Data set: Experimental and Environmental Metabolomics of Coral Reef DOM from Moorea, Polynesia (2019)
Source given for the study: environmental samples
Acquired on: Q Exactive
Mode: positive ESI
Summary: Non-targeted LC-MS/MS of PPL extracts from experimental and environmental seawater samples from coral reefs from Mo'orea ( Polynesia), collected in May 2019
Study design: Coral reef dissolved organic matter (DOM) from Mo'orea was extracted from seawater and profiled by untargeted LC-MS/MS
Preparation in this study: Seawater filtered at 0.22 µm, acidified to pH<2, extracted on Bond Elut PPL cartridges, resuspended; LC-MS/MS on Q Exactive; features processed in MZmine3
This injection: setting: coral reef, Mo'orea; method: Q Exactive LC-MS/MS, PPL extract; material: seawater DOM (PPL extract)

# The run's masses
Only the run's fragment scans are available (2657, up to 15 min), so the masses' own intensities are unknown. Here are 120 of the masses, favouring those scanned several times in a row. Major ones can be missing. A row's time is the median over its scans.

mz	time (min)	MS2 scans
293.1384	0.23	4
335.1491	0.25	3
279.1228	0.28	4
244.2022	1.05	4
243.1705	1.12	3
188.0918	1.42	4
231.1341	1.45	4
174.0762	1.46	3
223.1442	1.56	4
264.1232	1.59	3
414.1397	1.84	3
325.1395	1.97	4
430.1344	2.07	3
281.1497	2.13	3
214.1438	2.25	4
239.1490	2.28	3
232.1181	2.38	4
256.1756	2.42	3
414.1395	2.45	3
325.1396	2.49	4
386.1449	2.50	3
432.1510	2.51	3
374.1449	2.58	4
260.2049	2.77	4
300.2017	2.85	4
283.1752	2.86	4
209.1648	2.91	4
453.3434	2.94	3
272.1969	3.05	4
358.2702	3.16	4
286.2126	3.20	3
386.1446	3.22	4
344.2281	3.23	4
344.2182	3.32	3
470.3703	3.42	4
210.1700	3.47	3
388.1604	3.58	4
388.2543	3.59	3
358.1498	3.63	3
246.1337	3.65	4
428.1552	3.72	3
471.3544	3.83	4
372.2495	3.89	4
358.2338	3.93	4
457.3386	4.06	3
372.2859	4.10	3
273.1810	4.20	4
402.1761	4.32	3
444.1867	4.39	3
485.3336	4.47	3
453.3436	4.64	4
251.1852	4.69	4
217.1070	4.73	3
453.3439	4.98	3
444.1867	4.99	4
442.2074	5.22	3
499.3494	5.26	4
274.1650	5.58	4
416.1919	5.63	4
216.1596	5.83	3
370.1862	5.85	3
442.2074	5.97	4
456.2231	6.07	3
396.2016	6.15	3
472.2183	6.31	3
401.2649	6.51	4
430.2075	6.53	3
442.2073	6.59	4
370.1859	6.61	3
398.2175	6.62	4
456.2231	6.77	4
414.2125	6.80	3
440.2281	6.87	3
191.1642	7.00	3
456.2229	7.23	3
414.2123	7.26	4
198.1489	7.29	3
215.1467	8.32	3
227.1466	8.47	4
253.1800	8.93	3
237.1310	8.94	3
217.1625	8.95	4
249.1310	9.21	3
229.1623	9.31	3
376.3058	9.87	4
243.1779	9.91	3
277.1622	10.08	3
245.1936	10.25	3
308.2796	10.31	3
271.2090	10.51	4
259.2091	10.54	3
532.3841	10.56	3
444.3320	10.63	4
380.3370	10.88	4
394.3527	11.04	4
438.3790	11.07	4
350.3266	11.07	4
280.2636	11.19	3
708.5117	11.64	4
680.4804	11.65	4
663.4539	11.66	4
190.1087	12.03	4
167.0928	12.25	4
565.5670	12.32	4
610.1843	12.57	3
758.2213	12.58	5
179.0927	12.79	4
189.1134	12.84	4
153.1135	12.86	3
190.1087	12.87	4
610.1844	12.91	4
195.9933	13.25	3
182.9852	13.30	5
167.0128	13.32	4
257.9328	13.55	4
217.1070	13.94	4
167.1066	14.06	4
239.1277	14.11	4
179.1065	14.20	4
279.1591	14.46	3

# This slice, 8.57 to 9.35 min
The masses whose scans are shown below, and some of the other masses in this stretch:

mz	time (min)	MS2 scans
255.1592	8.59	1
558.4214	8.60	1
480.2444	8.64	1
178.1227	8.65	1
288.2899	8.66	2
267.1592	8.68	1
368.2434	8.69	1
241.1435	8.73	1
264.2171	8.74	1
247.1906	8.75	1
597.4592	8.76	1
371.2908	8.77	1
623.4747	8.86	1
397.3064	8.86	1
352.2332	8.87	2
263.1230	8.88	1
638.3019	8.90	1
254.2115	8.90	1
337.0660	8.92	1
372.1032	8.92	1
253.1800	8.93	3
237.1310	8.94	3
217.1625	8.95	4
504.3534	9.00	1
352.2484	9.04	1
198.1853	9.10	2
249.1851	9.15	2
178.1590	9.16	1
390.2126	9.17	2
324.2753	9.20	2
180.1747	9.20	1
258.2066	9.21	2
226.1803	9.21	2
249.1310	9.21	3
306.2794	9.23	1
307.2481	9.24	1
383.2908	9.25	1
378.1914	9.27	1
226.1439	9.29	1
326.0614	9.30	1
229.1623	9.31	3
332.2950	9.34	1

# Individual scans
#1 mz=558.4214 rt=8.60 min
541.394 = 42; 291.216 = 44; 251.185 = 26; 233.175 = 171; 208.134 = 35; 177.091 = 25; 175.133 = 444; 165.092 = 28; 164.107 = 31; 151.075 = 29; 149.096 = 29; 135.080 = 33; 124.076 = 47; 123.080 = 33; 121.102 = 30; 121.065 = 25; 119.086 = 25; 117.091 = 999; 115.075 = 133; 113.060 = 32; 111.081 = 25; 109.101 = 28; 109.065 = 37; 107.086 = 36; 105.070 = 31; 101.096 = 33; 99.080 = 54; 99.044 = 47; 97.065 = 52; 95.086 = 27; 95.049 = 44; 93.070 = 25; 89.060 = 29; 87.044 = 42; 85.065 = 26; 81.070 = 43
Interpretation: Tentatively PPG (9), CC(O)COC(C)COC(C)COC(C)COC(C)COC(C)COC(C)COC(C)COC(C)CO (C27H56O10, [M+NH4]+). Likely class: Organooxygen compounds.
Possible structures for C27H56O10 [M+NH4]+ (probability): PPG (9), CC(O)COC(C)COC(C)COC(C)COC(C)COC(C)COC(C)COC(C)COC(C)CO: 0.64 | none of these: 0.36
Fragment ions: 81.070 C6H9+ | 87.044 C4H7O2+ | 95.049 C6H7O+ | 97.065 C6H9O+ | 99.044 C5H7O2+ | 99.080 C6H11O+ | 115.075 C6H11O2+ | 117.091 C6H13O2+ | 175.133 C9H19O3+ | 233.175 C12H25O4+ | 291.216 C15H31O5+ | 541.394 C27H57O10+ loss of NH3

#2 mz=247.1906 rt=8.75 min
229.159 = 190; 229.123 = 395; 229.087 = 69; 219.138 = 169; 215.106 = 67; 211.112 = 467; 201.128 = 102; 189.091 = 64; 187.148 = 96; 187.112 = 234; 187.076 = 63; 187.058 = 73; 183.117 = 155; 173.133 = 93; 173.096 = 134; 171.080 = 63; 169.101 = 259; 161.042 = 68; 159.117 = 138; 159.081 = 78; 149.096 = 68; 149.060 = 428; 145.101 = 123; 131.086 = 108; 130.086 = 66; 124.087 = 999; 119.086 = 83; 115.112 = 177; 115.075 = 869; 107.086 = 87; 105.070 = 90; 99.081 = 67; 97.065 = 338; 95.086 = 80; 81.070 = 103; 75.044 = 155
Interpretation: Composition C13H27O4+; not identified further. This ion alone may not settle the call.

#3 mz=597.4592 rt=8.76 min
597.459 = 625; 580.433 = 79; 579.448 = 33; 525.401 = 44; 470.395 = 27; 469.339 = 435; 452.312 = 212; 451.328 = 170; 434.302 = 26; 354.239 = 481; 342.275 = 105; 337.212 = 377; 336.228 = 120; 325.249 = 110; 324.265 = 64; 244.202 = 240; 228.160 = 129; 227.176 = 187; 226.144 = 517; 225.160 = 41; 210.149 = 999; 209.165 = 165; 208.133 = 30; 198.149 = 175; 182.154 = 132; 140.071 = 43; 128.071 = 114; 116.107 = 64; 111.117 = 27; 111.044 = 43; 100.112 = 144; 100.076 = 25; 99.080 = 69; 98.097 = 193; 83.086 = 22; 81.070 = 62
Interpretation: Ion C32H61N4O6+, likely [M+H]+ of C32H60N4O6; structure open.
Fragment ions: 81.070 C6H9+ | 98.097 C6H12N+ | 99.080 C6H11O+ | 100.112 C6H14N+ | 111.044 C6H7O2+ | 116.107 C6H14NO+ | 128.071 C6H10NO2+ | 140.071 C7H10NO2+ | 182.154 C11H20NO+ | 198.149 C11H20NO2+ | 209.165 C12H21N2O+ | 210.149 C12H20NO2+ | 225.160 C12H21N2O2+ | 226.144 C12H20NO3+ | 227.176 C12H23N2O2+ | 228.160 C12H22NO3+ | 244.202 C12H26N3O2+ | 324.265 C18H34N3O2+ | 325.249 C18H33N2O3+ | 336.228 C18H30N3O3+ | 337.212 C18H29N2O4+ | 342.275 C18H36N3O3+ | 354.239 C18H32N3O4+ | 451.328 C24H43N4O4+ loss of C8H18O2 | 452.312 C24H42N3O5+ loss of C8H19NO | 469.339 C24H45N4O5+ loss of C8H16O | 525.401 C28H53N4O5+ loss of C4H8O | 580.433 C32H58N3O6+ loss of NH3 | 597.459 C32H61N4O6+ (precursor)

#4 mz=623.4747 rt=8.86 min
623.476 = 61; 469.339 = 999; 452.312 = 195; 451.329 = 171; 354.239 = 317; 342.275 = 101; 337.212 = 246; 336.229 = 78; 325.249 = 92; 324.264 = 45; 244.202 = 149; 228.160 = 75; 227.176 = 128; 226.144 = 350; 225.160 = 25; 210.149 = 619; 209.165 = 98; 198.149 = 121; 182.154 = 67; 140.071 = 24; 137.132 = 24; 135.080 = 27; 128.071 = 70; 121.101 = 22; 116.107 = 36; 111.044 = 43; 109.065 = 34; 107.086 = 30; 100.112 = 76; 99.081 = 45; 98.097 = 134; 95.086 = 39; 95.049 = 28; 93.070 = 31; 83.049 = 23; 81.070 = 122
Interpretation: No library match. Formula candidates: C34H63N4O6+, score 0.11. Small ions: 128.071 C6H10NO2+, 100.112 C6H14N+, 98.097 C6H12N+, 81.070 C6H9+.

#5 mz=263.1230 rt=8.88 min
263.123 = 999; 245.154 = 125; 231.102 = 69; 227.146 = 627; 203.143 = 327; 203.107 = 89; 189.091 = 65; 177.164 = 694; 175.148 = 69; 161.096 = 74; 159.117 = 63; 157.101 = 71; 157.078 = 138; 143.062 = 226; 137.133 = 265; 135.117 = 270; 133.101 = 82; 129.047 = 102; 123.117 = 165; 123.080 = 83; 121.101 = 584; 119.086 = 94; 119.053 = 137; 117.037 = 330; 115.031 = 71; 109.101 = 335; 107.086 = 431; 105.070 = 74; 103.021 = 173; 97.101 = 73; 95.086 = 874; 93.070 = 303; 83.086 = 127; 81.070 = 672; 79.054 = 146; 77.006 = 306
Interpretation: Ion formula probably C13H24ClOS+.
Fragment ions: 77.006 C2H5OS+ loss of C11H19Cl | 79.054 C6H7+ | 81.070 C6H9+ loss of C7H15ClOS | 83.086 C6H11+ loss of C7H13ClOS | 93.070 C7H9+ | 95.086 C7H11+ loss of C6H13ClOS | 97.101 C7H13+ loss of C6H11ClOS | 103.021 C4H7OS+ loss of C9H17Cl | 105.070 C8H9+ | 107.086 C8H11+ | 109.101 C8H13+ loss of C5H11ClOS | 115.031 C6H8Cl+ loss of C7H16OS | 117.037 C5H9OS+ loss of C8H15Cl | 119.053 C5H11OS+ loss of C8H13Cl | 119.086 C9H11+ | 121.101 C9H13+ | 123.080 C8H11O+ | 123.117 C9H15+ loss of C4H9ClOS | 129.047 C7H10Cl+ loss of C6H14OS | 133.101 C10H13+ | 135.117 C10H15+ | 137.133 C10H17+ loss of C3H7ClOS | 143.062 C8H12Cl+ loss of C5H12OS | 157.078 C9H14Cl+ loss of C4H10OS | 175.148 C13H19+ | 177.164 C13H21+ | 227.146 C13H23OS+ loss of HCl | 263.123 C13H24ClOS+ (precursor)

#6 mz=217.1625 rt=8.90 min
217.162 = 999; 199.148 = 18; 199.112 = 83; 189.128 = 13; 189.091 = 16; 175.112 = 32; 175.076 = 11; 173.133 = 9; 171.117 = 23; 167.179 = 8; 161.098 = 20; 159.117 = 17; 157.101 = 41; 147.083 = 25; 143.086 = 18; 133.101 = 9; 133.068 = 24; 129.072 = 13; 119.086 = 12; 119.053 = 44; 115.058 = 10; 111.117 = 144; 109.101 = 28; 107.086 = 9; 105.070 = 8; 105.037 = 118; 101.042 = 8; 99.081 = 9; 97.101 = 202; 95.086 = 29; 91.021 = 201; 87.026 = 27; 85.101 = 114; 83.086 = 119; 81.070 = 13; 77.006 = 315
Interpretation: Ion C12H25OS+, likely [M+H]+ of C12H24OS; structure open. This scan alone may not settle the call.
Fragment ions: 77.006 C2H5OS+ loss of C10H20 | 81.070 C6H9+ | 83.086 C6H11+ loss of C6H14OS | 85.101 C6H13+ loss of C6H12OS | 87.026 C4H7S+ loss of C8H18O | 91.021 C3H7OS+ loss of C9H18 | 95.086 C7H11+ | 97.101 C7H13+ loss of C5H12OS | 105.037 C4H9OS+ loss of C8H16 | 109.101 C8H13+ | 111.117 C8H15+ loss of C4H10OS | 119.053 C5H11OS+ loss of C7H14 | 133.068 C6H13OS+ loss of C6H12 | 147.083 C7H15OS+ loss of C5H10 | 217.162 C12H25OS+ (precursor)

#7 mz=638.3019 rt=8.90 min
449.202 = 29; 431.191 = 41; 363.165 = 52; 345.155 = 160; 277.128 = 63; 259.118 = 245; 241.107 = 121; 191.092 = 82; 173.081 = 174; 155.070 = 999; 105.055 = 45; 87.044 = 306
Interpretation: Likely CC(O)CC(=O)OC(C)CC(=O)OC(C)CC(=O)OC(C)CC(=O)OC(C)CC(=O)OC(C)CC(=O)OC(C)CC(=O)O (C28H44O15, [M+NH4]+). Likely class: Carboxylic acids and derivatives.
Possible structures for C28H44O15 [M+NH4]+ (probability): CC(O)CC(=O)OC(C)CC(=O)OC(C)CC(=O)OC(C)CC(=O)OC(C)CC(=O)OC(C)CC(=O)OC(C)CC(=O)O: 0.75 | none of these: 0.25
Fragment ions: 87.044 C4H7O2+ | 105.055 C4H9O3+ | 155.070 C8H11O3+ | 173.081 C8H13O4+ | 191.092 C8H15O5+ | 241.107 C12H17O5+ | 259.118 C12H19O6+ | 277.128 C12H21O7+ | 345.155 C16H25O8+ | 363.165 C16H27O9+ | 431.191 C20H31O10+

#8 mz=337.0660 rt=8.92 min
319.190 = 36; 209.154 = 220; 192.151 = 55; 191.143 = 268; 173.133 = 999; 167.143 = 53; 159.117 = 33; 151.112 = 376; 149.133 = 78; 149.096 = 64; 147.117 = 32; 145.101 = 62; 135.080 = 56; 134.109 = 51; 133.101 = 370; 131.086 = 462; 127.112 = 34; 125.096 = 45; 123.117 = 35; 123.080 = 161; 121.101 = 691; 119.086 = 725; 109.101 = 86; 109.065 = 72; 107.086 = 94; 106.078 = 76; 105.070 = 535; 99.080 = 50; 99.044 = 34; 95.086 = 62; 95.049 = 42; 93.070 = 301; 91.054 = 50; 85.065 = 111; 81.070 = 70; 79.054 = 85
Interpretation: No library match. Formula candidates: C14H18BrN4O+, score 0.13; C17H18ClO3S+, score 0.13. Small ions: 135.080 C9H11O+, 133.101 C10H13+, 131.086 C10H11+, 123.080 C8H11O+, 121.101 C9H13+, 119.086 C9H11+, 109.101 C8H13+, 109.065 C7H9O+, 107.086 C8H11+, 105.070 C8H9+, 99.080 C6H11O+, 95.086 C7H11+, 93.070 C7H9+, 85.065 C5H9O+, 81.070 C6H9+, 79.054 C6H7+.

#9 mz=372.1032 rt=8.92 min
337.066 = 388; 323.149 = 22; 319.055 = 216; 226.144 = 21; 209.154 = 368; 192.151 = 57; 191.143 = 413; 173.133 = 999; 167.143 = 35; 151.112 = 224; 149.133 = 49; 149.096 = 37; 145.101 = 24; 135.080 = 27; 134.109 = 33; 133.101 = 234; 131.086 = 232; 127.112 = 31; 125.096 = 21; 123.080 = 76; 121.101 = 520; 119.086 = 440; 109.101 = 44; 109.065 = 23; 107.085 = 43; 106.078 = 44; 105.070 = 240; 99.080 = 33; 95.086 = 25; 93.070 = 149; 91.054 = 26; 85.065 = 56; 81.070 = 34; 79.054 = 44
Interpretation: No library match. Formula candidates: C17H23ClNO4S+, score 0.13. Precursor loses H2O + NH3 to 337.066. Small ions: 151.112 C10H15O+, 133.101 C10H13+, 131.086 C10H11+, 123.080 C8H11O+, 121.101 C9H13+, 119.086 C9H11+, 105.070 C8H9+, 93.070 C7H9+, 85.065 C5H9O+.

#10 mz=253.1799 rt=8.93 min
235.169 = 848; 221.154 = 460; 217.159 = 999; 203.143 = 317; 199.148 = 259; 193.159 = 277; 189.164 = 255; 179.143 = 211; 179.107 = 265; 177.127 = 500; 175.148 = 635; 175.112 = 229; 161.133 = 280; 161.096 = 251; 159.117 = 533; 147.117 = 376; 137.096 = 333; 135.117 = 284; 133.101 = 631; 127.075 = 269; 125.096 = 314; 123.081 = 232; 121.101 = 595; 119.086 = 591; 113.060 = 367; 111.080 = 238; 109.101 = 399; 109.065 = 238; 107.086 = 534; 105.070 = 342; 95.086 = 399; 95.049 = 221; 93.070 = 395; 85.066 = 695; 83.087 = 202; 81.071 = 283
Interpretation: Ion C15H25O3+, likely [M+H]+ of C15H24O3; structure open.
Fragment ions: 93.070 C7H9+ loss of C8H16O3 | 95.049 C6H7O+ loss of C9H18O2 | 95.086 C7H11+ loss of C8H14O3 | 105.070 C8H9+ loss of C7H16O3 | 107.086 C8H11+ loss of C7H14O3 | 109.065 C7H9O+ loss of C8H16O2 | 109.101 C8H13+ loss of C7H12O3 | 111.080 C7H11O+ loss of C8H14O2 | 113.060 C6H9O2+ loss of C9H16O | 119.086 C9H11+ loss of C6H14O3 | 121.101 C9H13+ loss of C6H12O3 | 123.081 C8H11O+ loss of C7H14O2 | 125.096 C8H13O+ loss of C7H12O2 | 127.075 C7H11O2+ loss of C8H14O | 133.101 C10H13+ loss of C5H12O3 | 135.117 C10H15+ loss of C5H10O3 | 137.096 C9H13O+ loss of C6H12O2 | 147.117 C11H15+ loss of C4H10O3 | 159.117 C12H15+ | 161.133 C12H17+ loss of C3H8O3 | 175.112 C12H15O+ | 175.148 C13H19+ loss of C2H6O3 | 177.127 C12H17O+ loss of C3H8O2 | 179.107 C11H15O2+ loss of C4H10O | 179.143 C12H19O+ loss of C3H6O2 | 189.164 C14H21+ loss of CH2O2 + H2O | 193.159 C13H21O+ loss of C2H4O2 | 199.148 C15H19+ loss of 3 H2O | 203.143 C14H19O+ | 217.159 C15H21O+ loss of 2 H2O | 221.154 C14H21O2+ loss of CH4O | 235.169 C15H23O2+ loss of H2O

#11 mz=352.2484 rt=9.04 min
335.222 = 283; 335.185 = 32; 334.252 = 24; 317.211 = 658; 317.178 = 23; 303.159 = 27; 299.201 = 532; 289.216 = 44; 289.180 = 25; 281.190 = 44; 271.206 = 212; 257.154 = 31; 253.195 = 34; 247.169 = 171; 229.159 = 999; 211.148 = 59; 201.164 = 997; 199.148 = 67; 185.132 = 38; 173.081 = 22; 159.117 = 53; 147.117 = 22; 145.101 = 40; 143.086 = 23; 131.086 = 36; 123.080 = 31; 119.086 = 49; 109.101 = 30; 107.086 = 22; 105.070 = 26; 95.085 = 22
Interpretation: Ion C20H34NO4+, likely [M+NH4]+ of C20H30O4; structure open.
Fragment ions: 119.086 C9H11+ | 159.117 C12H15+ loss of C8H19NO4 | 201.164 C15H21+ loss of C5H13NO4 | 247.169 C16H23O2+ loss of C4H11NO2 | 271.206 C19H27O+ | 281.190 C20H25O+ | 289.216 C19H29O2+ loss of CH5NO2 | 299.201 C20H27O2+ loss of 2 H2O + NH3 | 317.211 C20H29O3+ loss of H2O + NH3 | 335.222 C20H31O4+ loss of NH3

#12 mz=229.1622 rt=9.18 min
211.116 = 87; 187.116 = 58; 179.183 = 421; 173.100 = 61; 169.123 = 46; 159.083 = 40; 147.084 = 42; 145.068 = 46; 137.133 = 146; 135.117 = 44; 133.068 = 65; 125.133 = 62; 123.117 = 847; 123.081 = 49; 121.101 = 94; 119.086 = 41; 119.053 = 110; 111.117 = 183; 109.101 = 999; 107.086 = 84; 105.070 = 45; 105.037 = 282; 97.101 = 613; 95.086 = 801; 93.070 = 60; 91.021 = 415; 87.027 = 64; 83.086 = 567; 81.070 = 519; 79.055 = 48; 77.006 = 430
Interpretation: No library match. Formula candidates: C13H25OS+, score 0.84. Top candidate: [M+H]+ of C13H24OS. Assuming C13H25OS+: fragment formulas: 187.116 C10H19OS+, 173.100 C9H17OS+, 147.084 C7H15OS+, 145.068 C7H13OS+, 137.133 C10H17+, 135.117 C10H15+, 133.068 C6H13OS+, 125.133 C9H17+, 123.117 C9H15+, 123.081 C8H11O+, 121.101 C9H13+, 119.086 C9H11+, 119.053 C5H11OS+, 111.117 C8H15+, 109.101 C8H13+, 107.086 C8H11+, 105.070 C8H9+, 105.037 C4H9OS+, 97.101 C7H13+, 95.086 C7H11+, 93.070 C7H9+, 91.021 C3H7OS+, 87.027 C4H7S+, 83.086 C6H11+, 81.070 C6H9+, 79.055 C6H7+, 77.006 C2H5OS+.

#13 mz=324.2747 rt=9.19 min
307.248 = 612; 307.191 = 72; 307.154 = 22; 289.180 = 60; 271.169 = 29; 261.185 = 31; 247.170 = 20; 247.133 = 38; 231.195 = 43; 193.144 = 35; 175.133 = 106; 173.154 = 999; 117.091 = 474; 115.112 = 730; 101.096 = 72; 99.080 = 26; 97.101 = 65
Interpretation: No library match. Formula: undetermined. Precursor loses NH3 to 307.248. Small ions: 117.091 C6H13O2+, 115.112 C7H15O+, 101.096 C6H13O+, 97.101 C7H13+.

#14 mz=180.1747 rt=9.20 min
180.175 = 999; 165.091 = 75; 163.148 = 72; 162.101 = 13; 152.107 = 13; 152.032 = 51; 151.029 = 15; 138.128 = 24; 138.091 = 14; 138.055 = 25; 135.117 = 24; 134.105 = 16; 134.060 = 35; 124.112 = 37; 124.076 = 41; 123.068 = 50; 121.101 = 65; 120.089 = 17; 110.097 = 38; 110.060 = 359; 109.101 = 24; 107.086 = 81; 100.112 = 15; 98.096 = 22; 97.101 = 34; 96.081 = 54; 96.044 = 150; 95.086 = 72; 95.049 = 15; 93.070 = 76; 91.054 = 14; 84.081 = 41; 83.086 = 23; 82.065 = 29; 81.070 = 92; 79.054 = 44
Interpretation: Composition C12H22N+; not identified further.

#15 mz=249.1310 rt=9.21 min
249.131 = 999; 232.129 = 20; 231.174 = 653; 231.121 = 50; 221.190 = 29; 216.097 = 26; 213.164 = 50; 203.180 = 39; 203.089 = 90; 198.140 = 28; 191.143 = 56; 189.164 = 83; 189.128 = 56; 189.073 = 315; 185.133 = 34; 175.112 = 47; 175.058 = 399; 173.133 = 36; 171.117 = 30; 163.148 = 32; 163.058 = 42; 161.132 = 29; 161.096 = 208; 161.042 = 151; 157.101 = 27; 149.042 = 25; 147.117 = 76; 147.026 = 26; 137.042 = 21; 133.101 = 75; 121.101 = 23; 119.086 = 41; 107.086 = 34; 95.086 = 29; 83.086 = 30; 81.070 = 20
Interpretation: Composition C15H21OS+; not identified further.
Fragment ions: 83.086 C6H11+ loss of C9H10OS | 95.086 C7H11+ loss of C8H10OS | 107.086 C8H11+ loss of C7H10OS | 119.086 C9H11+ loss of C6H10OS | 133.101 C10H13+ loss of C5H8OS | 147.117 C11H15+ loss of C4H6OS | 157.101 C12H13+ loss of C3H8OS | 161.042 C10H9S+ loss of C5H12O | 161.096 C11H13O+ loss of C4H8S | 161.132 C12H17+ loss of C3H4OS | 163.058 C10H11S+ loss of C5H10O | 163.148 C12H19+ loss of C3H2OS | 171.117 C13H15+ loss of C2H6OS | 173.133 C13H17+ loss of C2H4OS | 175.058 C11H11S+ loss of C4H10O | 175.112 C12H15O+ loss of C3H6S | 185.133 C14H17+ loss of CH4OS | 189.073 C12H13S+ loss of C3H8O | 189.128 C13H17O+ loss of C2H4S | 189.164 C14H21+ loss of COS | 191.143 C13H19O+ loss of C2H2S | 203.089 C13H15S+ loss of C2H6O | 231.121 C15H19S+ loss of H2O | 249.131 C15H21OS+ (precursor)

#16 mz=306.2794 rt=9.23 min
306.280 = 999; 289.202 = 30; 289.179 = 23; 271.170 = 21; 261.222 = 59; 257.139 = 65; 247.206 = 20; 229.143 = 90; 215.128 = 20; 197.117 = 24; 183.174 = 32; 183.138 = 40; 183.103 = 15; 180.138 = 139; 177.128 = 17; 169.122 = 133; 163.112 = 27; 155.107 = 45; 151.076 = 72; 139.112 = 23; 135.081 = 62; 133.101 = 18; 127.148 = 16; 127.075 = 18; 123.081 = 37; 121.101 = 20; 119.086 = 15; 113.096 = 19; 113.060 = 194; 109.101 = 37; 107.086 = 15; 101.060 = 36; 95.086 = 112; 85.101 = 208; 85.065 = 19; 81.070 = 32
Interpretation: Ion C20H36NO+, likely [M+H]+ of C20H35NO; structure open.

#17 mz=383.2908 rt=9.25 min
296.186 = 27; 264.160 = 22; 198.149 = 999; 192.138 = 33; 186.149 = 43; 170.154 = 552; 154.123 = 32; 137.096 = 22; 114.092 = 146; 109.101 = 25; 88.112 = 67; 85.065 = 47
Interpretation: Ion C21H39N2O4+, likely [M+H]+ of C21H38N2O4; structure open.
Fragment ions: 85.065 C5H9O+ | 88.112 C5H14N+ | 114.092 C6H12NO+ | 170.154 C10H20NO+ | 186.149 C10H20NO2+ loss of C11H19NO2 | 198.149 C11H20NO2+ loss of C10H19NO2

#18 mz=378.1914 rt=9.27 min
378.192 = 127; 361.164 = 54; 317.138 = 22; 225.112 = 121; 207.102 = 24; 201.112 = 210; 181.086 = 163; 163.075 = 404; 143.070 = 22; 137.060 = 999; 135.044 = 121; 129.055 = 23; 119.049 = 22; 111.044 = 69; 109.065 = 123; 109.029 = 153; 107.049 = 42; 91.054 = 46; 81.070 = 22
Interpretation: Tentatively Dibenzo-18-crown-6, c1ccc2c(c1)OCCOCCOc1ccccc1OCCOCCO2 (C20H24O6, [M+NH4]+).
Possible structures for C20H24O6 [M+NH4]+ (probability): Dibenzo-18-crown-6, c1ccc2c(c1)OCCOCCOc1ccccc1OCCOCCO2: 0.69 | c1ccc2c(c1)OCCOCCOCCOc1ccccc1OCCO2: 0.07 | none of these: 0.24
Fragment ions: 91.054 C7H7+ | 107.049 C7H7O+ | 109.029 C6H5O2+ | 109.065 C7H9O+ | 111.044 C6H7O2+ | 135.044 C8H7O2+ | 137.060 C8H9O2+ | 163.075 C10H11O2+ | 181.086 C10H13O3+ loss of C10H15NO3 | 201.112 C10H17O4+ loss of C10H11NO2 | 225.112 C12H17O4+ loss of C8H11NO2 | 361.164 C20H25O6+ loss of NH3 | 378.192 C20H28NO6+ (precursor)

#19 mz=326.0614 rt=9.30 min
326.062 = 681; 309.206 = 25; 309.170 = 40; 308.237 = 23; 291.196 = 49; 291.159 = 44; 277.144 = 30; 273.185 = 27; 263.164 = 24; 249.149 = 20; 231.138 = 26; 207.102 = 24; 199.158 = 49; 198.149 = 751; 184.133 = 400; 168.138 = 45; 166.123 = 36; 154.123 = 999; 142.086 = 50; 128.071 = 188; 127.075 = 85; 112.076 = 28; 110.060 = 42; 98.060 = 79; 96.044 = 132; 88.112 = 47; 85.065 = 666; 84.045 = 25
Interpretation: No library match. Formula: undetermined. Small ions: 128.071 C6H10NO2+, 98.060 C5H8NO+, 96.044 C5H6NO+, 85.065 C5H9O+.

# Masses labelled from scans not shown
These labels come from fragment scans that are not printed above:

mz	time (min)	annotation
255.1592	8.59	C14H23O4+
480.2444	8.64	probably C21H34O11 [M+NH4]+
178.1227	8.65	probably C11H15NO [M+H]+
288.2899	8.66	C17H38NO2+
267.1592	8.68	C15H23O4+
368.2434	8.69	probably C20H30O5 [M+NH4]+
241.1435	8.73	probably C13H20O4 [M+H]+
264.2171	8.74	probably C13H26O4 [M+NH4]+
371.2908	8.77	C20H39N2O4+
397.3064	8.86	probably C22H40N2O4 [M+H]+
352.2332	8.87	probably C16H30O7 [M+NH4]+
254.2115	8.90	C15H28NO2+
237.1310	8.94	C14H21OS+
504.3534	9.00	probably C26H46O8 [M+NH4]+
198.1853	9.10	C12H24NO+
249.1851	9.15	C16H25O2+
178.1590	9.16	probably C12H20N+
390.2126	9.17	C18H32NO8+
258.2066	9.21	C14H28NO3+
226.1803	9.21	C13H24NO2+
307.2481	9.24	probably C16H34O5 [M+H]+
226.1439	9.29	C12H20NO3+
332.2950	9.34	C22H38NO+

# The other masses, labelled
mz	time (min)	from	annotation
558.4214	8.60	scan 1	tentatively PPG (9), C27H56O10 [M+NH4]+, usually a lab contaminant
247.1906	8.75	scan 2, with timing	probably [M+H]+ of the molecule that gives 264.2171 (C13H26O4)
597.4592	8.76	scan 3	probably C32H60N4O6 [M+H]+
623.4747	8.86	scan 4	unassigned
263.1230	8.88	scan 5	tentatively C13H24ClOS+
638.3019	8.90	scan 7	likely CC(O)CC(=O)OC(C)CC(=O)OC(C)CC(=O)OC(C)CC(=O)OC(C)CC(=O)OC(C)CC(=O)OC(C)CC(=O)O, C28H44O15 [M+NH4]+, usually a lab contaminant
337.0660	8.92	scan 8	unassigned
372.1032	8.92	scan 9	unassigned
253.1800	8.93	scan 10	probably C15H24O3 [M+H]+
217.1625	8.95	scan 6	probably C12H24OS [M+H]+
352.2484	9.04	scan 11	probably C20H30O4 [M+NH4]+
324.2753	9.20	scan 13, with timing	probably [M+NH4]+ of the molecule that gives 307.2481 (C16H34O5)
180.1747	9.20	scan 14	probably C12H22N+
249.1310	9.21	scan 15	C15H21OS+
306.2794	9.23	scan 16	probably C20H35NO [M+H]+
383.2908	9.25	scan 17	probably C21H38N2O4 [M+H]+
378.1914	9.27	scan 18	tentatively Dibenzo-18-crown-6, C20H24O6 [M+NH4]+, usually a lab contaminant
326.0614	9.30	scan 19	unassigned
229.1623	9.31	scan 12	unassigned

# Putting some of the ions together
- At 8.74 min, 2 masses probably come from one molecule, C13H26O4: 264.2171 [M+NH4]+ and 247.1906 [M+H]+.
- At 9.24 min, 2 masses probably come from one molecule, C16H34O5: 307.2481 [M+H]+ and 324.2753 [M+NH4]+.